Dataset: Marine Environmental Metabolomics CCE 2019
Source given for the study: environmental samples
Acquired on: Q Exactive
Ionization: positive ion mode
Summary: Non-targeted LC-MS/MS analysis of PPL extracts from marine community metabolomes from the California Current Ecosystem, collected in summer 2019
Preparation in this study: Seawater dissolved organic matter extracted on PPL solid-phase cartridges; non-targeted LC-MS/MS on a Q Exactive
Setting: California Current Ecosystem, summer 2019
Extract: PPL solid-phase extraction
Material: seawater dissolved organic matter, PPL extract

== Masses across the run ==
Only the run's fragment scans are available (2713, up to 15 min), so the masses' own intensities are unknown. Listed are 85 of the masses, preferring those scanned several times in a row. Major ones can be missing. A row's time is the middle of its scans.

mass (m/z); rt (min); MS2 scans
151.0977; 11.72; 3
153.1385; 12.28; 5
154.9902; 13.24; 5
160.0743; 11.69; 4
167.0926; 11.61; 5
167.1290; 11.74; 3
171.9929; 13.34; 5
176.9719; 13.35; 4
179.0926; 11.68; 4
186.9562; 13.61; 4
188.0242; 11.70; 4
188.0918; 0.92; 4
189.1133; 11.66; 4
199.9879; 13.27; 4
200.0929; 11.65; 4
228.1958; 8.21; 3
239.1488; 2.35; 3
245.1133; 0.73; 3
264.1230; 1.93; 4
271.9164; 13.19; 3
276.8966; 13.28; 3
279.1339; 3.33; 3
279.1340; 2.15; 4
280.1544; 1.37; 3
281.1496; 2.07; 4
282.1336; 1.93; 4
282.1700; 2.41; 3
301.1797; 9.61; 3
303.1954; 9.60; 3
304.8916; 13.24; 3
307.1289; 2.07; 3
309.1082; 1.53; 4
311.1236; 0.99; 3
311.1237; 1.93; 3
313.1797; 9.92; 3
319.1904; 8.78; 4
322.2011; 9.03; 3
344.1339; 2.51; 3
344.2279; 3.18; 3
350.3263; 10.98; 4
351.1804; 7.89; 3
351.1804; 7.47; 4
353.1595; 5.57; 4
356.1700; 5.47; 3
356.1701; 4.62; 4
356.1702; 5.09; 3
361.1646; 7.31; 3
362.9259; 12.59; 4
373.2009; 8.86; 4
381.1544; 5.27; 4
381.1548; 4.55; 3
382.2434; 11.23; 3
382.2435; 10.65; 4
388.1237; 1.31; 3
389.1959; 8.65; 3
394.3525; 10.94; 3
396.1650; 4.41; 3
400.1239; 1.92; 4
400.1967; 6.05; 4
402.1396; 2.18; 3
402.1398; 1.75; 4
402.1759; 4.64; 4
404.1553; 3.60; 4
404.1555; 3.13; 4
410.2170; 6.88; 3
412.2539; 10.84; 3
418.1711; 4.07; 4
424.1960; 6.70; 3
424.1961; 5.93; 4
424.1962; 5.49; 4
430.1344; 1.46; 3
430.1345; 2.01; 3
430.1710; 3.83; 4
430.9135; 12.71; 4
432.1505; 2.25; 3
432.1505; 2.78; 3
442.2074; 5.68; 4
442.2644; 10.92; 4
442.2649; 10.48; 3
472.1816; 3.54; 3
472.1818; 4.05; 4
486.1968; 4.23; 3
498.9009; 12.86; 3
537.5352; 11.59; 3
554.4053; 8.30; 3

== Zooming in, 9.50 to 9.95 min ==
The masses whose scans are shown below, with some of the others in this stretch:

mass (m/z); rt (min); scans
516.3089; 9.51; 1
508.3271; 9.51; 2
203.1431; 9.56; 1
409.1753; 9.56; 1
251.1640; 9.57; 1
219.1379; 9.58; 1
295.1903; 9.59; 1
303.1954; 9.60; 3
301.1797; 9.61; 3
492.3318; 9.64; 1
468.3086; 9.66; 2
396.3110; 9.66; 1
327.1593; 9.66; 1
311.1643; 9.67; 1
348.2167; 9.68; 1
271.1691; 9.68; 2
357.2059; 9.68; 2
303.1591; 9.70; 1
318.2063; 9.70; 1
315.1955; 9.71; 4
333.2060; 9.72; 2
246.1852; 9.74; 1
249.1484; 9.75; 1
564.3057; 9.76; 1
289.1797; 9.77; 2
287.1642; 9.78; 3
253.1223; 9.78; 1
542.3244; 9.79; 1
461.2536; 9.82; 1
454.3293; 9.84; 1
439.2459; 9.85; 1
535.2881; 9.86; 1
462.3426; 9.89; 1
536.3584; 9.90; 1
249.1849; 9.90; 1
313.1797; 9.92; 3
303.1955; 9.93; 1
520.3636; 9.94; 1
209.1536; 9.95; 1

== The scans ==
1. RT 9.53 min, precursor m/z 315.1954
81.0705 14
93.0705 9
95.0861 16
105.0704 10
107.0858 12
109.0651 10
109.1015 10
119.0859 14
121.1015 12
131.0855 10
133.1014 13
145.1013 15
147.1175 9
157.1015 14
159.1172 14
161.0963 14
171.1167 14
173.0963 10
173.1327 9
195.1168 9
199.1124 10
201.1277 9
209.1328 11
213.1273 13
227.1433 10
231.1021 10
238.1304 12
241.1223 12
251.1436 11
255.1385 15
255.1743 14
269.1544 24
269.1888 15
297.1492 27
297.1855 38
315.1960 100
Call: The ion is C20H27O3+.
Fragment ions: 315.1960 precursor | 297.1855 C20H25O2+ loss of H2O | 269.1544 C18H21O2+ loss of C2H6O | 255.1743 C18H23O+ loss of C2H4O2 | 255.1385 C17H19O2+ loss of C3H8O | 251.1436 C18H19O+ | 241.1223 C16H17O2+ loss of C4H10O | 231.1021 C14H15O3+ loss of C6H12 | 227.1433 C16H19O+ loss of C4H8O2 | 213.1273 C15H17O+ loss of C5H10O2 | 209.1328 C16H17+ loss of C4H10O3 | 201.1277 C14H17O+ loss of C6H10O2 | 199.1124 C14H15O+ loss of C6H12O2 | 195.1168 C15H15+ loss of C5H12O3 | 173.1327 C13H17+ loss of C7H10O3 | 173.0963 C12H13O+ loss of C8H14O2 | 171.1167 C13H15+ loss of C7H12O3 | 161.0963 C11H13O+ loss of C9H14O2 | 159.1172 C12H15+ loss of C8H12O3 | 147.1175 C11H15+ loss of C9H12O3 | 131.0855 C10H11+ loss of C10H16O3 | 121.1015 C9H13+ loss of C11H14O3 | 119.0859 C9H11+ loss of C11H16O3 | 109.1015 C8H13+ | 109.0651 C7H9O+ | 107.0858 C8H11+ | 105.0704 C8H9+ | 95.0861 C7H11+ | 93.0705 C7H9+ | 81.0705 C6H9+

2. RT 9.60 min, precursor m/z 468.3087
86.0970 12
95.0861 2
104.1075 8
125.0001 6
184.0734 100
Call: LPC 14:0, C22H46NO7P, [M+H]+; lysophosphatidylcholine by its class-specific fragments. The spectrum gives chain length, not branching or attachment site.
Fragment ions: 184.0734 C5H15NO4P+ | 125.0001 C2H6O4P+ | 104.1075 C5H14NO+ | 86.0970 C5H12N+

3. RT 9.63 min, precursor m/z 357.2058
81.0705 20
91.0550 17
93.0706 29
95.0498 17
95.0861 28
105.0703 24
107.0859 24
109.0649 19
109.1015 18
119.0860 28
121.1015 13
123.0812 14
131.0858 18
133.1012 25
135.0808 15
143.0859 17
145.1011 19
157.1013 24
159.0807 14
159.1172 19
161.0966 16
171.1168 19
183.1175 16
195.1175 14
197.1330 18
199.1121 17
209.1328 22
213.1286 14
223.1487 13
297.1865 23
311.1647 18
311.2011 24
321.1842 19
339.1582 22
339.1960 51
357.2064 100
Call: The ion is C22H29O4+.
Fragment ions: 357.2064 precursor | 339.1960 C22H27O3+ loss of H2O | 311.2011 C21H27O2+ loss of CH2O2 | 311.1647 C20H23O3+ loss of C2H6O | 297.1865 C20H25O2+ loss of C2H4O2 | 223.1487 C17H19+ loss of C5H10O4 | 213.1286 C15H17O+ loss of C7H12O3 | 209.1328 C16H17+ loss of C6H12O4 | 199.1121 C14H15O+ loss of C8H14O3 | 197.1330 C15H17+ loss of C7H12O4 | 195.1175 C15H15+ loss of C7H14O4 | 183.1175 C14H15+ loss of C8H14O4 | 171.1168 C13H15+ loss of C9H14O4 | 161.0966 C11H13O+ loss of C11H16O3 | 159.1172 C12H15+ loss of C10H14O4 | 159.0807 C11H11O+ loss of C11H18O3 | 143.0859 C11H11+ | 135.0808 C9H11O+ | 131.0858 C10H11+ | 123.0812 C8H11O+ | 121.1015 C9H13+ | 119.0860 C9H11+ | 109.1015 C8H13+ | 109.0649 C7H9O+ | 107.0859 C8H11+ | 105.0703 C8H9+ | 95.0861 C7H11+ | 95.0498 C6H7O+ | 93.0706 C7H9+ | 91.0550 C7H7+ | 81.0705 C6H9+

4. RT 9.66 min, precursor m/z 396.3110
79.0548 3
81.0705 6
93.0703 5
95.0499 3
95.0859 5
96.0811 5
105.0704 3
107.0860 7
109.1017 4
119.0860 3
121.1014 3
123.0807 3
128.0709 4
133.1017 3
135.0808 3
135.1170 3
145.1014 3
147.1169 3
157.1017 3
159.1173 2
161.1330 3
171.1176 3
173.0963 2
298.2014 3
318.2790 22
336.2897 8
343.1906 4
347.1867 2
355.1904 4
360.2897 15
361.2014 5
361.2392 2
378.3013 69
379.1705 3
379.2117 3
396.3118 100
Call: The ion is C23H42NO4+.
Fragment ions: 396.3118 precursor | 378.3013 C23H40NO3+ loss of H2O | 298.2014 C16H28NO4+ loss of C7H14 | 171.1176 C13H15+ | 147.1169 C11H15+ | 135.1170 C10H15+ | 135.0808 C9H11O+ | 128.0709 C6H10NO2+ | 123.0807 C8H11O+ | 121.1014 C9H13+ | 119.0860 C9H11+ | 109.1017 C8H13+ | 107.0860 C8H11+ | 105.0704 C8H9+ | 96.0811 C6H10N+ | 95.0859 C7H11+ | 93.0703 C7H9+ | 81.0705 C6H9+ | 79.0548 C6H7+

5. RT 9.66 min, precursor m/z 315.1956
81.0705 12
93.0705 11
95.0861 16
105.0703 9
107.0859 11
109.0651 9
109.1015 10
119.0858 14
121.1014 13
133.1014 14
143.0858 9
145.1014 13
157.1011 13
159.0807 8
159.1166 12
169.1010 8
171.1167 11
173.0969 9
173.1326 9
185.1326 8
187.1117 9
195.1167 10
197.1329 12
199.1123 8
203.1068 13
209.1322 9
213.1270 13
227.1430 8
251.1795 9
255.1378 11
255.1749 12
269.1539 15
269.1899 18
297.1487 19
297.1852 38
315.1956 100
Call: The ion is C20H27O3+.
Fragment ions: 315.1956 precursor | 297.1852 C20H25O2+ loss of H2O | 269.1539 C18H21O2+ loss of C2H6O | 255.1749 C18H23O+ loss of C2H4O2 | 251.1795 C19H23+ loss of CH2O2 + H2O | 227.1430 C16H19O+ loss of C4H8O2 | 203.1068 C13H15O2+ loss of C7H12O | 199.1123 C14H15O+ loss of C6H12O2 | 197.1329 C15H17+ loss of C5H10O3 | 195.1167 C15H15+ loss of C5H12O3 | 187.1117 C13H15O+ loss of C7H12O2 | 185.1326 C14H17+ loss of C6H10O3 | 173.1326 C13H17+ loss of C7H10O3 | 173.0969 C12H13O+ loss of C8H14O2 | 171.1167 C13H15+ loss of C7H12O3 | 169.1010 C13H13+ loss of C7H14O3 | 159.1166 C12H15+ loss of C8H12O3 | 159.0807 C11H11O+ loss of C9H16O2 | 143.0858 C11H11+ loss of C9H16O3 | 121.1014 C9H13+ loss of C11H14O3 | 119.0858 C9H11+ loss of C11H16O3 | 109.1015 C8H13+ | 109.0651 C7H9O+ | 107.0859 C8H11+ | 105.0703 C8H9+ | 95.0861 C7H11+ | 93.0705 C7H9+ | 81.0705 C6H9+

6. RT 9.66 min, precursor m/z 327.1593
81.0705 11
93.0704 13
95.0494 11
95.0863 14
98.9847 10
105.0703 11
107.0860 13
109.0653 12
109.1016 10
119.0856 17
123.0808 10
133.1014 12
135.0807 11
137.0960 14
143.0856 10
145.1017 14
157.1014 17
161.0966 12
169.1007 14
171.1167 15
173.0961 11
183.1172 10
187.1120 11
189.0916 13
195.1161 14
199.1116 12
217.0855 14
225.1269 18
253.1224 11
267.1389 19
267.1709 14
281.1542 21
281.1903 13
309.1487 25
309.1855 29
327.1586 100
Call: The ion is C20H23O4+.
Fragment ions: 327.1586 precursor | 309.1487 C20H21O3+ loss of H2O | 281.1542 C19H21O2+ loss of CH2O2 | 267.1389 C18H19O2+ loss of C2H4O2 | 253.1224 C17H17O2+ loss of C3H6O2 | 199.1116 C14H15O+ loss of C6H8O3 | 189.0916 C12H13O2+ loss of C8H10O2 | 187.1120 C13H15O+ loss of C7H8O3 | 183.1172 C14H15+ loss of C6H8O4 | 173.0961 C12H13O+ loss of C8H10O3 | 171.1167 C13H15+ loss of C7H8O4 | 161.0966 C11H13O+ loss of C9H10O3 | 143.0856 C11H11+ loss of C9H12O4 | 137.0960 C9H13O+ loss of C11H10O3 | 135.0807 C9H11O+ loss of C11H12O3 | 123.0808 C8H11O+ | 119.0856 C9H11+ | 109.1016 C8H13+ | 109.0653 C7H9O+ | 107.0860 C8H11+ | 105.0703 C8H9+ | 95.0863 C7H11+ | 95.0494 C6H7O+ | 93.0704 C7H9+ | 81.0705 C6H9+

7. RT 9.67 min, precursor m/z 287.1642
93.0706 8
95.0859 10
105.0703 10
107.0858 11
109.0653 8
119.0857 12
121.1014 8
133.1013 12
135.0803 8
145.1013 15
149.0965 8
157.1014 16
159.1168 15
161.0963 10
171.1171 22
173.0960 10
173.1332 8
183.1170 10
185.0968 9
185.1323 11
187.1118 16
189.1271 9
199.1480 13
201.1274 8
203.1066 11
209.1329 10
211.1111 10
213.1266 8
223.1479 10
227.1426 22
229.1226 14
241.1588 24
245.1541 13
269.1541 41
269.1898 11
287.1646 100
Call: The ion is C18H23O3+.
Fragment ions: 287.1646 precursor | 269.1541 C18H21O2+ loss of H2O | 245.1541 C16H21O2+ loss of C2H2O | 241.1588 C17H21O+ loss of CH2O2 | 229.1226 C15H17O2+ loss of C3H6O | 209.1329 C16H17+ loss of C2H6O3 | 203.1066 C13H15O2+ loss of C5H8O | 201.1274 C14H17O+ loss of C4H6O2 | 199.1480 C15H19+ loss of C3H4O3 | 187.1118 C13H15O+ loss of C5H8O2 | 185.1323 C14H17+ loss of C4H6O3 | 185.0968 C13H13O+ loss of C5H10O2 | 183.1170 C14H15+ loss of C4H8O3 | 173.1332 C13H17+ loss of C5H6O3 | 173.0960 C12H13O+ loss of C6H10O2 | 171.1171 C13H15+ loss of C5H8O3 | 161.0963 C11H13O+ loss of C7H10O2 | 159.1168 C12H15+ loss of C6H8O3 | 149.0965 C10H13O+ loss of C8H10O2 | 135.0803 C9H11O+ loss of C9H12O2 | 121.1014 C9H13+ loss of C9H10O3 | 119.0857 C9H11+ loss of C9H12O3 | 109.0653 C7H9O+ loss of C11H14O2 | 107.0858 C8H11+ loss of C10H12O3 | 105.0703 C8H9+ loss of C10H14O3 | 95.0859 C7H11+ loss of C11H12O3 | 93.0706 C7H9+ loss of C11H14O3

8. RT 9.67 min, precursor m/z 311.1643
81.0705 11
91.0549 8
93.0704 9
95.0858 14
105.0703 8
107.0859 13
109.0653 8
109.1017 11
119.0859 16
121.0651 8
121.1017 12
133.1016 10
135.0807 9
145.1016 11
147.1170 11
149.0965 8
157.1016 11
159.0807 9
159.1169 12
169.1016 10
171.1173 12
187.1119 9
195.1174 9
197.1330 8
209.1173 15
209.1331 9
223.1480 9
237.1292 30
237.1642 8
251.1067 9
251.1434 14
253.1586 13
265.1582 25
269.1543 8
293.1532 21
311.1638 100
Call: The ion is C20H23O3+.
Fragment ions: 311.1638 precursor | 269.1543 C18H21O2+ loss of C2H2O | 251.1434 C18H19O+ loss of C2H4O2 | 251.1067 C17H15O2+ loss of C3H8O | 237.1642 C18H21+ loss of C2H2O3 | 237.1292 C17H17O+ loss of C3H6O2 | 223.1480 C17H19+ loss of C3H4O3 | 209.1331 C16H17+ loss of C4H6O3 | 209.1173 C12H17O3+ loss of C8H6 | 197.1330 C15H17+ loss of C5H6O3 | 195.1174 C15H15+ loss of C5H8O3 | 187.1119 C13H15O+ loss of C7H8O2 | 171.1173 C13H15+ loss of C7H8O3 | 169.1016 C13H13+ loss of C7H10O3 | 159.1169 C12H15+ loss of C8H8O3 | 159.0807 C11H11O+ loss of C9H12O2 | 149.0965 C10H13O+ loss of C10H10O2 | 147.1170 C11H15+ loss of C9H8O3 | 135.0807 C9H11O+ loss of C11H12O2 | 121.1017 C9H13+ loss of C11H10O3 | 121.0651 C8H9O+ loss of C12H14O2 | 119.0859 C9H11+ loss of C11H12O3 | 109.1017 C8H13+ | 109.0653 C7H9O+ | 107.0859 C8H11+ | 105.0703 C8H9+ | 95.0858 C7H11+ | 93.0704 C7H9+ | 91.0549 C7H7+ | 81.0705 C6H9+

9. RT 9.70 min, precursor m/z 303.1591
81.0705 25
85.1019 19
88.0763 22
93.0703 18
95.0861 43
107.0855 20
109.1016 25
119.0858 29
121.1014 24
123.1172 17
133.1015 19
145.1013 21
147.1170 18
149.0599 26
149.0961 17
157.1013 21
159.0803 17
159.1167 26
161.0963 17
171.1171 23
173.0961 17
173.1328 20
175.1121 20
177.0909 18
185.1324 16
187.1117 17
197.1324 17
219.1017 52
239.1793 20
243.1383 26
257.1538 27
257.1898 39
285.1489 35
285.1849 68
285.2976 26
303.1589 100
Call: The ion is C18H23O4+. This scan alone may not settle the call.
Fragment ions: 303.1589 precursor | 285.1489 C18H21O3+ loss of H2O | 257.1538 C17H21O2+ loss of CH2O2 | 243.1383 C16H19O2+ loss of C2H4O2 | 219.1017 C13H15O3+ loss of C5H8O | 197.1324 C15H17+ loss of C3H6O4 | 187.1117 C13H15O+ loss of C5H8O3 | 185.1324 C14H17+ loss of C4H6O4 | 177.0909 C11H13O2+ loss of C7H10O2 | 175.1121 C12H15O+ loss of C6H8O3 | 173.1328 C13H17+ loss of C5H6O4 | 173.0961 C12H13O+ loss of C6H10O3 | 171.1171 C13H15+ loss of C5H8O4 | 161.0963 C11H13O+ loss of C7H10O3 | 159.1167 C12H15+ loss of C6H8O4 | 159.0803 C11H11O+ loss of C7H12O3 | 149.0961 C10H13O+ loss of C8H10O3 | 149.0599 C9H9O2+ loss of C9H14O2 | 147.1170 C11H15+ loss of C7H8O4 | 123.1172 C9H15+ loss of C9H8O4 | 121.1014 C9H13+ loss of C9H10O4 | 119.0858 C9H11+ loss of C9H12O4 | 109.1016 C8H13+ loss of C10H10O4 | 107.0855 C8H11+ loss of C10H12O4 | 95.0861 C7H11+ | 93.0703 C7H9+ | 85.1019 C6H13+ | 81.0705 C6H9+

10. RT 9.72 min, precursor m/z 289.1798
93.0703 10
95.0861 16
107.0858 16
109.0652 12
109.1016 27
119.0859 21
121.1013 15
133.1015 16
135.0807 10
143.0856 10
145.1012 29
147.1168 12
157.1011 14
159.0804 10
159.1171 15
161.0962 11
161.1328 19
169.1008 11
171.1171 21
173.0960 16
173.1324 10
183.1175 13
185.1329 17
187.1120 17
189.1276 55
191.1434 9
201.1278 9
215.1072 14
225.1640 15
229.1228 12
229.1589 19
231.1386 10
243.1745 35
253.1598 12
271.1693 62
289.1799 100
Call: The ion is C18H25O3+.
Fragment ions: 289.1799 precursor | 271.1693 C18H23O2+ loss of H2O | 253.1598 C18H21O+ loss of 2 H2O | 243.1745 C17H23O+ loss of CH2O2 | 231.1386 C15H19O2+ loss of C3H6O | 229.1589 C16H21O+ loss of C2H4O2 | 229.1228 C15H17O2+ loss of C3H8O | 225.1640 C17H21+ loss of CH2O2 + H2O | 215.1072 C14H15O2+ loss of C4H10O | 201.1278 C14H17O+ loss of C4H8O2 | 191.1434 C13H19O+ loss of C5H6O2 | 189.1276 C13H17O+ loss of C5H8O2 | 187.1120 C13H15O+ loss of C5H10O2 | 185.1329 C14H17+ loss of C4H8O3 | 183.1175 C14H15+ loss of C4H10O3 | 173.1324 C13H17+ loss of C5H8O3 | 173.0960 C12H13O+ loss of C6H12O2 | 171.1171 C13H15+ loss of C5H10O3 | 161.1328 C12H17+ loss of C6H8O3 | 161.0962 C11H13O+ loss of C7H12O2 | 159.1171 C12H15+ loss of C6H10O3 | 159.0804 C11H11O+ loss of C7H14O2 | 147.1168 C11H15+ loss of C7H10O3 | 143.0856 C11H11+ loss of C7H14O3 | 135.0807 C9H11O+ loss of C9H14O2 | 121.1013 C9H13+ loss of C9H12O3 | 119.0859 C9H11+ loss of C9H14O3 | 109.1016 C8H13+ loss of C10H12O3 | 109.0652 C7H9O+ loss of C11H16O2 | 107.0858 C8H11+ loss of C10H14O3 | 95.0861 C7H11+ loss of C11H14O3 | 93.0703 C7H9+ loss of C11H16O3

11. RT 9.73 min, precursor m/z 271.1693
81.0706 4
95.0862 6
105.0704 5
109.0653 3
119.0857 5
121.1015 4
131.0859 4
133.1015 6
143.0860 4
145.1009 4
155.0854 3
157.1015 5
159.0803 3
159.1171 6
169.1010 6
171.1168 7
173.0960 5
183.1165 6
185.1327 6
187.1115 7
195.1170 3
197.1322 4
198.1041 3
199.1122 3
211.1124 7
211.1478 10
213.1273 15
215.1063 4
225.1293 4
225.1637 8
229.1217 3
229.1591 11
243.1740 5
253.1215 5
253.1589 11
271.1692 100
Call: The ion is C18H23O2+.
Fragment ions: 271.1692 precursor | 253.1589 C18H21O+ loss of H2O | 229.1591 C16H21O+ loss of C2H2O | 225.1637 C17H21+ loss of CH2O2 | 213.1273 C15H17O+ loss of C3H6O | 211.1124 C15H15O+ loss of C3H8O | 199.1122 C14H15O+ loss of C4H8O | 198.1041 C14H14O+• | 197.1322 C15H17+ loss of C3H6O2 | 195.1170 C15H15+ loss of C3H8O2 | 187.1115 C13H15O+ loss of C5H8O | 185.1327 C14H17+ loss of C4H6O2 | 173.0960 C12H13O+ loss of C6H10O | 171.1168 C13H15+ loss of C5H8O2 | 169.1010 C13H13+ loss of C5H10O2 | 159.1171 C12H15+ loss of C6H8O2 | 159.0803 C11H11O+ loss of C7H12O | 155.0854 C12H11+ loss of C6H12O2 | 143.0860 C11H11+ loss of C7H12O2 | 131.0859 C10H11+ loss of C8H12O2 | 121.1015 C9H13+ loss of C9H10O2 | 119.0857 C9H11+ loss of C9H12O2 | 109.0653 C7H9O+ loss of C11H14O | 105.0704 C8H9+ loss of C10H14O2 | 95.0862 C7H11+ loss of C11H12O2 | 81.0706 C6H9+ loss of C12H14O2

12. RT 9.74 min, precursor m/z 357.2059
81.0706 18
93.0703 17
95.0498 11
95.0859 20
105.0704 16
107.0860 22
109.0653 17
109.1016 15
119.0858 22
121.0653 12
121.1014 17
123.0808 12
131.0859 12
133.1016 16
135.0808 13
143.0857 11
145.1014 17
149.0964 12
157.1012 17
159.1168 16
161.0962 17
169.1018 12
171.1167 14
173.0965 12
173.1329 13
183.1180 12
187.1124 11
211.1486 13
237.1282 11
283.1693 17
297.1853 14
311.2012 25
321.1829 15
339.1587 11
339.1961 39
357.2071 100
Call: Best ion formula, uncertain: C22H29O4+.
Fragment ions: 357.2071 precursor | 339.1961 C22H27O3+ loss of H2O | 311.2012 C21H27O2+ loss of CH2O2 | 297.1853 C20H25O2+ loss of C2H4O2 | 237.1282 C17H17O+ loss of C5H12O3 | 211.1486 C16H19+ loss of C6H10O4 | 187.1124 C13H15O+ loss of C9H14O3 | 183.1180 C14H15+ loss of C8H14O4 | 173.1329 C13H17+ loss of C9H12O4 | 173.0965 C12H13O+ loss of C10H16O3 | 171.1167 C13H15+ loss of C9H14O4 | 169.1018 C13H13+ loss of C9H16O4 | 161.0962 C11H13O+ loss of C11H16O3 | 159.1168 C12H15+ loss of C10H14O4 | 149.0964 C10H13O+ | 143.0857 C11H11+ | 135.0808 C9H11O+ | 131.0859 C10H11+ | 123.0808 C8H11O+ | 121.1014 C9H13+ | 121.0653 C8H9O+ | 119.0858 C9H11+ | 109.1016 C8H13+ | 109.0653 C7H9O+ | 107.0860 C8H11+ | 105.0704 C8H9+ | 95.0859 C7H11+ | 95.0498 C6H7O+ | 93.0703 C7H9+ | 81.0706 C6H9+

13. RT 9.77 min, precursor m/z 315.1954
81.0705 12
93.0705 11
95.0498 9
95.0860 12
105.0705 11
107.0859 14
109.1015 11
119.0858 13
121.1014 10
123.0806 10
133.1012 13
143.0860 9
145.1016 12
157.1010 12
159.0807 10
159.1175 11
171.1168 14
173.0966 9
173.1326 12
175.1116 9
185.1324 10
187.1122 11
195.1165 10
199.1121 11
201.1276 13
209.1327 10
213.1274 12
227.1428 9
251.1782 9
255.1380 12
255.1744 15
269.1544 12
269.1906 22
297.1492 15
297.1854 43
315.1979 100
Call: The ion is C20H27O3+.
Fragment ions: 315.1979 precursor | 297.1854 C20H25O2+ loss of H2O | 269.1906 C19H25O+ loss of CH2O2 | 269.1544 C18H21O2+ loss of C2H6O | 255.1744 C18H23O+ loss of C2H4O2 | 255.1380 C17H19O2+ loss of C3H8O | 213.1274 C15H17O+ loss of C5H10O2 | 209.1327 C16H17+ loss of C4H10O3 | 201.1276 C14H17O+ loss of C6H10O2 | 199.1121 C14H15O+ loss of C6H12O2 | 187.1122 C13H15O+ loss of C7H12O2 | 185.1324 C14H17+ loss of C6H10O3 | 175.1116 C12H15O+ loss of C8H12O2 | 173.1326 C13H17+ loss of C7H10O3 | 173.0966 C12H13O+ loss of C8H14O2 | 171.1168 C13H15+ loss of C7H12O3 | 159.1175 C12H15+ loss of C8H12O3 | 159.0807 C11H11O+ loss of C9H16O2 | 143.0860 C11H11+ loss of C9H16O3 | 123.0806 C8H11O+ loss of C12H16O2 | 121.1014 C9H13+ loss of C11H14O3 | 119.0858 C9H11+ loss of C11H16O3 | 109.1015 C8H13+ | 107.0859 C8H11+ | 105.0705 C8H9+ | 95.0860 C7H11+ | 95.0498 C6H7O+ | 93.0705 C7H9+ | 81.0705 C6H9+

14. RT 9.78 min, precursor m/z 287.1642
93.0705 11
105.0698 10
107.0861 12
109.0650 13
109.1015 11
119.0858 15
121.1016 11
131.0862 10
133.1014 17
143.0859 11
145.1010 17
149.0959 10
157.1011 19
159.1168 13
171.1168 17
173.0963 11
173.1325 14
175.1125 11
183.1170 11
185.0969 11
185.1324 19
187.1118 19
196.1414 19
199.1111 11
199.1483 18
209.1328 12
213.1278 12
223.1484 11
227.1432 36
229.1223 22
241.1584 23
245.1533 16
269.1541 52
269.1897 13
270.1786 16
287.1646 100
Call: The ion is C18H23O3+.
Fragment ions: 287.1646 precursor | 269.1541 C18H21O2+ loss of H2O | 229.1223 C15H17O2+ loss of C3H6O | 227.1432 C16H19O+ loss of C2H4O2 | 223.1484 C17H19+ loss of CH2O2 + H2O | 213.1278 C15H17O+ loss of C3H6O2 | 209.1328 C16H17+ loss of C2H6O3 | 199.1483 C15H19+ loss of C3H4O3 | 187.1118 C13H15O+ loss of C5H8O2 | 185.1324 C14H17+ loss of C4H6O3 | 185.0969 C13H13O+ loss of C5H10O2 | 183.1170 C14H15+ loss of C4H8O3 | 175.1125 C12H15O+ loss of C6H8O2 | 173.1325 C13H17+ loss of C5H6O3 | 173.0963 C12H13O+ loss of C6H10O2 | 171.1168 C13H15+ loss of C5H8O3 | 159.1168 C12H15+ loss of C6H8O3 | 149.0959 C10H13O+ loss of C8H10O2 | 143.0859 C11H11+ loss of C7H12O3 | 131.0862 C10H11+ loss of C8H12O3 | 121.1016 C9H13+ loss of C9H10O3 | 119.0858 C9H11+ loss of C9H12O3 | 109.1015 C8H13+ loss of C10H10O3 | 109.0650 C7H9O+ loss of C11H14O2 | 107.0861 C8H11+ loss of C10H12O3 | 105.0698 C8H9+ loss of C10H14O3 | 93.0705 C7H9+ loss of C11H14O3

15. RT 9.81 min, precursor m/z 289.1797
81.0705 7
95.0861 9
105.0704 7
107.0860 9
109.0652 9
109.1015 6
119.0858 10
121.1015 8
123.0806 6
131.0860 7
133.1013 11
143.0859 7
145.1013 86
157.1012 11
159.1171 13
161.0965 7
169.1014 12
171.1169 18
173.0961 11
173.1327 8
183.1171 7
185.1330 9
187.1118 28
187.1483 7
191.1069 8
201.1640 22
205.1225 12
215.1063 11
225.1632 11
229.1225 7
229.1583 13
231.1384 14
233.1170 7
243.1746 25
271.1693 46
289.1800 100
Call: The ion is C18H25O3+.
Fragment ions: 289.1800 precursor | 271.1693 C18H23O2+ loss of H2O | 243.1746 C17H23O+ loss of CH2O2 | 231.1384 C15H19O2+ loss of C3H6O | 229.1225 C15H17O2+ loss of C3H8O | 205.1225 C13H17O2+ loss of C5H8O | 201.1640 C15H21+ loss of C3H4O3 | 191.1069 C12H15O2+ loss of C6H10O | 187.1483 C14H19+ loss of C4H6O3 | 187.1118 C13H15O+ loss of C5H10O2 | 185.1330 C14H17+ loss of C4H8O3 | 183.1171 C14H15+ loss of C4H10O3 | 173.1327 C13H17+ loss of C5H8O3 | 173.0961 C12H13O+ loss of C6H12O2 | 171.1169 C13H15+ loss of C5H10O3 | 169.1014 C13H13+ loss of C5H12O3 | 161.0965 C11H13O+ loss of C7H12O2 | 159.1171 C12H15+ loss of C6H10O3 | 143.0859 C11H11+ loss of C7H14O3 | 131.0860 C10H11+ loss of C8H14O3 | 123.0806 C8H11O+ loss of C10H14O2 | 121.1015 C9H13+ loss of C9H12O3 | 119.0858 C9H11+ loss of C9H14O3 | 109.1015 C8H13+ loss of C10H12O3 | 109.0652 C7H9O+ loss of C11H16O2 | 107.0860 C8H11+ loss of C10H14O3 | 105.0704 C8H9+ loss of C10H16O3 | 95.0861 C7H11+ loss of C11H14O3 | 81.0705 C6H9+

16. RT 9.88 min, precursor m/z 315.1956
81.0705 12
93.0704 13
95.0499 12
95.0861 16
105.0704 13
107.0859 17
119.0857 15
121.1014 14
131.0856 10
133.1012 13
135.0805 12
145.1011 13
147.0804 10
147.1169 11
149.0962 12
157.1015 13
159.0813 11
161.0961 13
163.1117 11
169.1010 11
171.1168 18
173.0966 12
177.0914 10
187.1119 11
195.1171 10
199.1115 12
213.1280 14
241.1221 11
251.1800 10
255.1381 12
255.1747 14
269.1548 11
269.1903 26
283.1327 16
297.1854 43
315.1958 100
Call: The ion is C20H27O3+.
Fragment ions: 315.1958 precursor | 297.1854 C20H25O2+ loss of H2O | 269.1903 C19H25O+ loss of CH2O2 | 269.1548 C18H21O2+ loss of C2H6O | 255.1747 C18H23O+ loss of C2H4O2 | 255.1381 C17H19O2+ loss of C3H8O | 251.1800 C19H23+ loss of CH2O2 + H2O | 213.1280 C15H17O+ loss of C5H10O2 | 195.1171 C15H15+ loss of C5H12O3 | 187.1119 C13H15O+ loss of C7H12O2 | 177.0914 C11H13O2+ loss of C9H14O | 173.0966 C12H13O+ loss of C8H14O2 | 171.1168 C13H15+ loss of C7H12O3 | 169.1010 C13H13+ loss of C7H14O3 | 163.1117 C11H15O+ loss of C9H12O2 | 161.0961 C11H13O+ loss of C9H14O2 | 159.0813 C11H11O+ loss of C9H16O2 | 149.0962 C10H13O+ loss of C10H14O2 | 147.1169 C11H15+ loss of C9H12O3 | 147.0804 C10H11O+ loss of C10H16O2 | 135.0805 C9H11O+ loss of C11H16O2 | 131.0856 C10H11+ loss of C10H16O3 | 121.1014 C9H13+ loss of C11H14O3 | 119.0857 C9H11+ loss of C11H16O3 | 107.0859 C8H11+ | 105.0704 C8H9+ | 95.0861 C7H11+ | 95.0499 C6H7O+ | 93.0704 C7H9+ | 81.0705 C6H9+

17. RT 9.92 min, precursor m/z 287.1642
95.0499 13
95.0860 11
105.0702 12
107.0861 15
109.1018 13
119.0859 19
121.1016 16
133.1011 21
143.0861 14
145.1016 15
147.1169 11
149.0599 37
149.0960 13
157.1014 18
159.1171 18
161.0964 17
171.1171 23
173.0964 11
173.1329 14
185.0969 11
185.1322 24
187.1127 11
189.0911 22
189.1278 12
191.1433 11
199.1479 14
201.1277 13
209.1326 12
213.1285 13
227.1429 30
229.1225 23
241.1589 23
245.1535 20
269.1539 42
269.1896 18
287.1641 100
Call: The ion is C18H23O3+.
Fragment ions: 287.1641 precursor | 269.1539 C18H21O2+ loss of H2O | 241.1589 C17H21O+ loss of CH2O2 | 229.1225 C15H17O2+ loss of C3H6O | 227.1429 C16H19O+ loss of C2H4O2 | 213.1285 C15H17O+ loss of C3H6O2 | 209.1326 C16H17+ loss of C2H6O3 | 201.1277 C14H17O+ loss of C4H6O2 | 199.1479 C15H19+ loss of C3H4O3 | 191.1433 C13H19O+ loss of C5H4O2 | 189.1278 C13H17O+ loss of C5H6O2 | 189.0911 C12H13O2+ loss of C6H10O | 187.1127 C13H15O+ loss of C5H8O2 | 185.1322 C14H17+ loss of C4H6O3 | 185.0969 C13H13O+ loss of C5H10O2 | 173.1329 C13H17+ loss of C5H6O3 | 173.0964 C12H13O+ loss of C6H10O2 | 171.1171 C13H15+ loss of C5H8O3 | 161.0964 C11H13O+ loss of C7H10O2 | 159.1171 C12H15+ loss of C6H8O3 | 149.0960 C10H13O+ loss of C8H10O2 | 149.0599 C9H9O2+ loss of C9H14O | 147.1169 C11H15+ loss of C7H8O3 | 143.0861 C11H11+ loss of C7H12O3 | 121.1016 C9H13+ loss of C9H10O3 | 119.0859 C9H11+ loss of C9H12O3 | 109.1018 C8H13+ loss of C10H10O3 | 107.0861 C8H11+ loss of C10H12O3 | 105.0702 C8H9+ loss of C10H14O3 | 95.0860 C7H11+ loss of C11H12O3 | 95.0499 C6H7O+ loss of C12H16O2

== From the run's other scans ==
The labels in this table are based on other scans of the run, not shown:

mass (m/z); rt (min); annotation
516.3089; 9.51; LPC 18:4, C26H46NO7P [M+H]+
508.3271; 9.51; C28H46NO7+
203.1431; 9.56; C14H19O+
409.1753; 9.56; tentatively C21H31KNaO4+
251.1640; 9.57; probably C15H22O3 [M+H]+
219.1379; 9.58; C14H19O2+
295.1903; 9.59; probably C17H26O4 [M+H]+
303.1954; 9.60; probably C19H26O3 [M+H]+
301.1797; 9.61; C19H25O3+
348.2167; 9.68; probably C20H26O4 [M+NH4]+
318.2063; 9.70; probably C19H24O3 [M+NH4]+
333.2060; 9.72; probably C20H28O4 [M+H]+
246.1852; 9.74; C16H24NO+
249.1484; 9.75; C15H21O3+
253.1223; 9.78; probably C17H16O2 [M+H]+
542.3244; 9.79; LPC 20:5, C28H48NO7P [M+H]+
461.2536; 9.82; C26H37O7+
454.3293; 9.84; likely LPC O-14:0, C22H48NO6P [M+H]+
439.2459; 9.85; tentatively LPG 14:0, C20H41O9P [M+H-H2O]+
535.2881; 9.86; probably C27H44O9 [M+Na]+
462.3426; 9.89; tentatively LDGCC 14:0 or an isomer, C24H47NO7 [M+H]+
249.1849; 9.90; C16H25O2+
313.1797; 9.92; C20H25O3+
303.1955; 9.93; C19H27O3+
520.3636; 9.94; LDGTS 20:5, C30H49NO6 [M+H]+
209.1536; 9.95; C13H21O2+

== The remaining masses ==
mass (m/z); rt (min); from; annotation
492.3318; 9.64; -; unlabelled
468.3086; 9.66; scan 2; LPC 14:0, C22H46NO7P [M+H]+
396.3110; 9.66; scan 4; C23H42NO4+
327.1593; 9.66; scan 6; C20H23O4+
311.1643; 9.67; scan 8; C20H23O3+
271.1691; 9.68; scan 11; C18H23O2+
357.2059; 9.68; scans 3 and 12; C22H29O4+
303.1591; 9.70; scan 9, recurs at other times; probably C18H23O4+ (perhaps background, or a peak's tail)
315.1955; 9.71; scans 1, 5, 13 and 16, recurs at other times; C20H27O3+ (perhaps background, or a peak's tail)
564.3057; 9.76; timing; probably [M+Na]+ of the molecule that gives 542.3244 (LPC 20:5)
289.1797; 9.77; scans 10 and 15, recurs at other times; C18H25O3+ (perhaps background, or a peak's tail)
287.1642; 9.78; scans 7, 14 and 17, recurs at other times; C18H23O3+ (perhaps background, or a peak's tail)
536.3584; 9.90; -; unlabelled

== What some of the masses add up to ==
- At 9.79 min, 2 masses probably come from one molecule, LPC 20:5 (C28H48NO7P): 542.3244 [M+H]+ and 564.3057 [M+Na]+.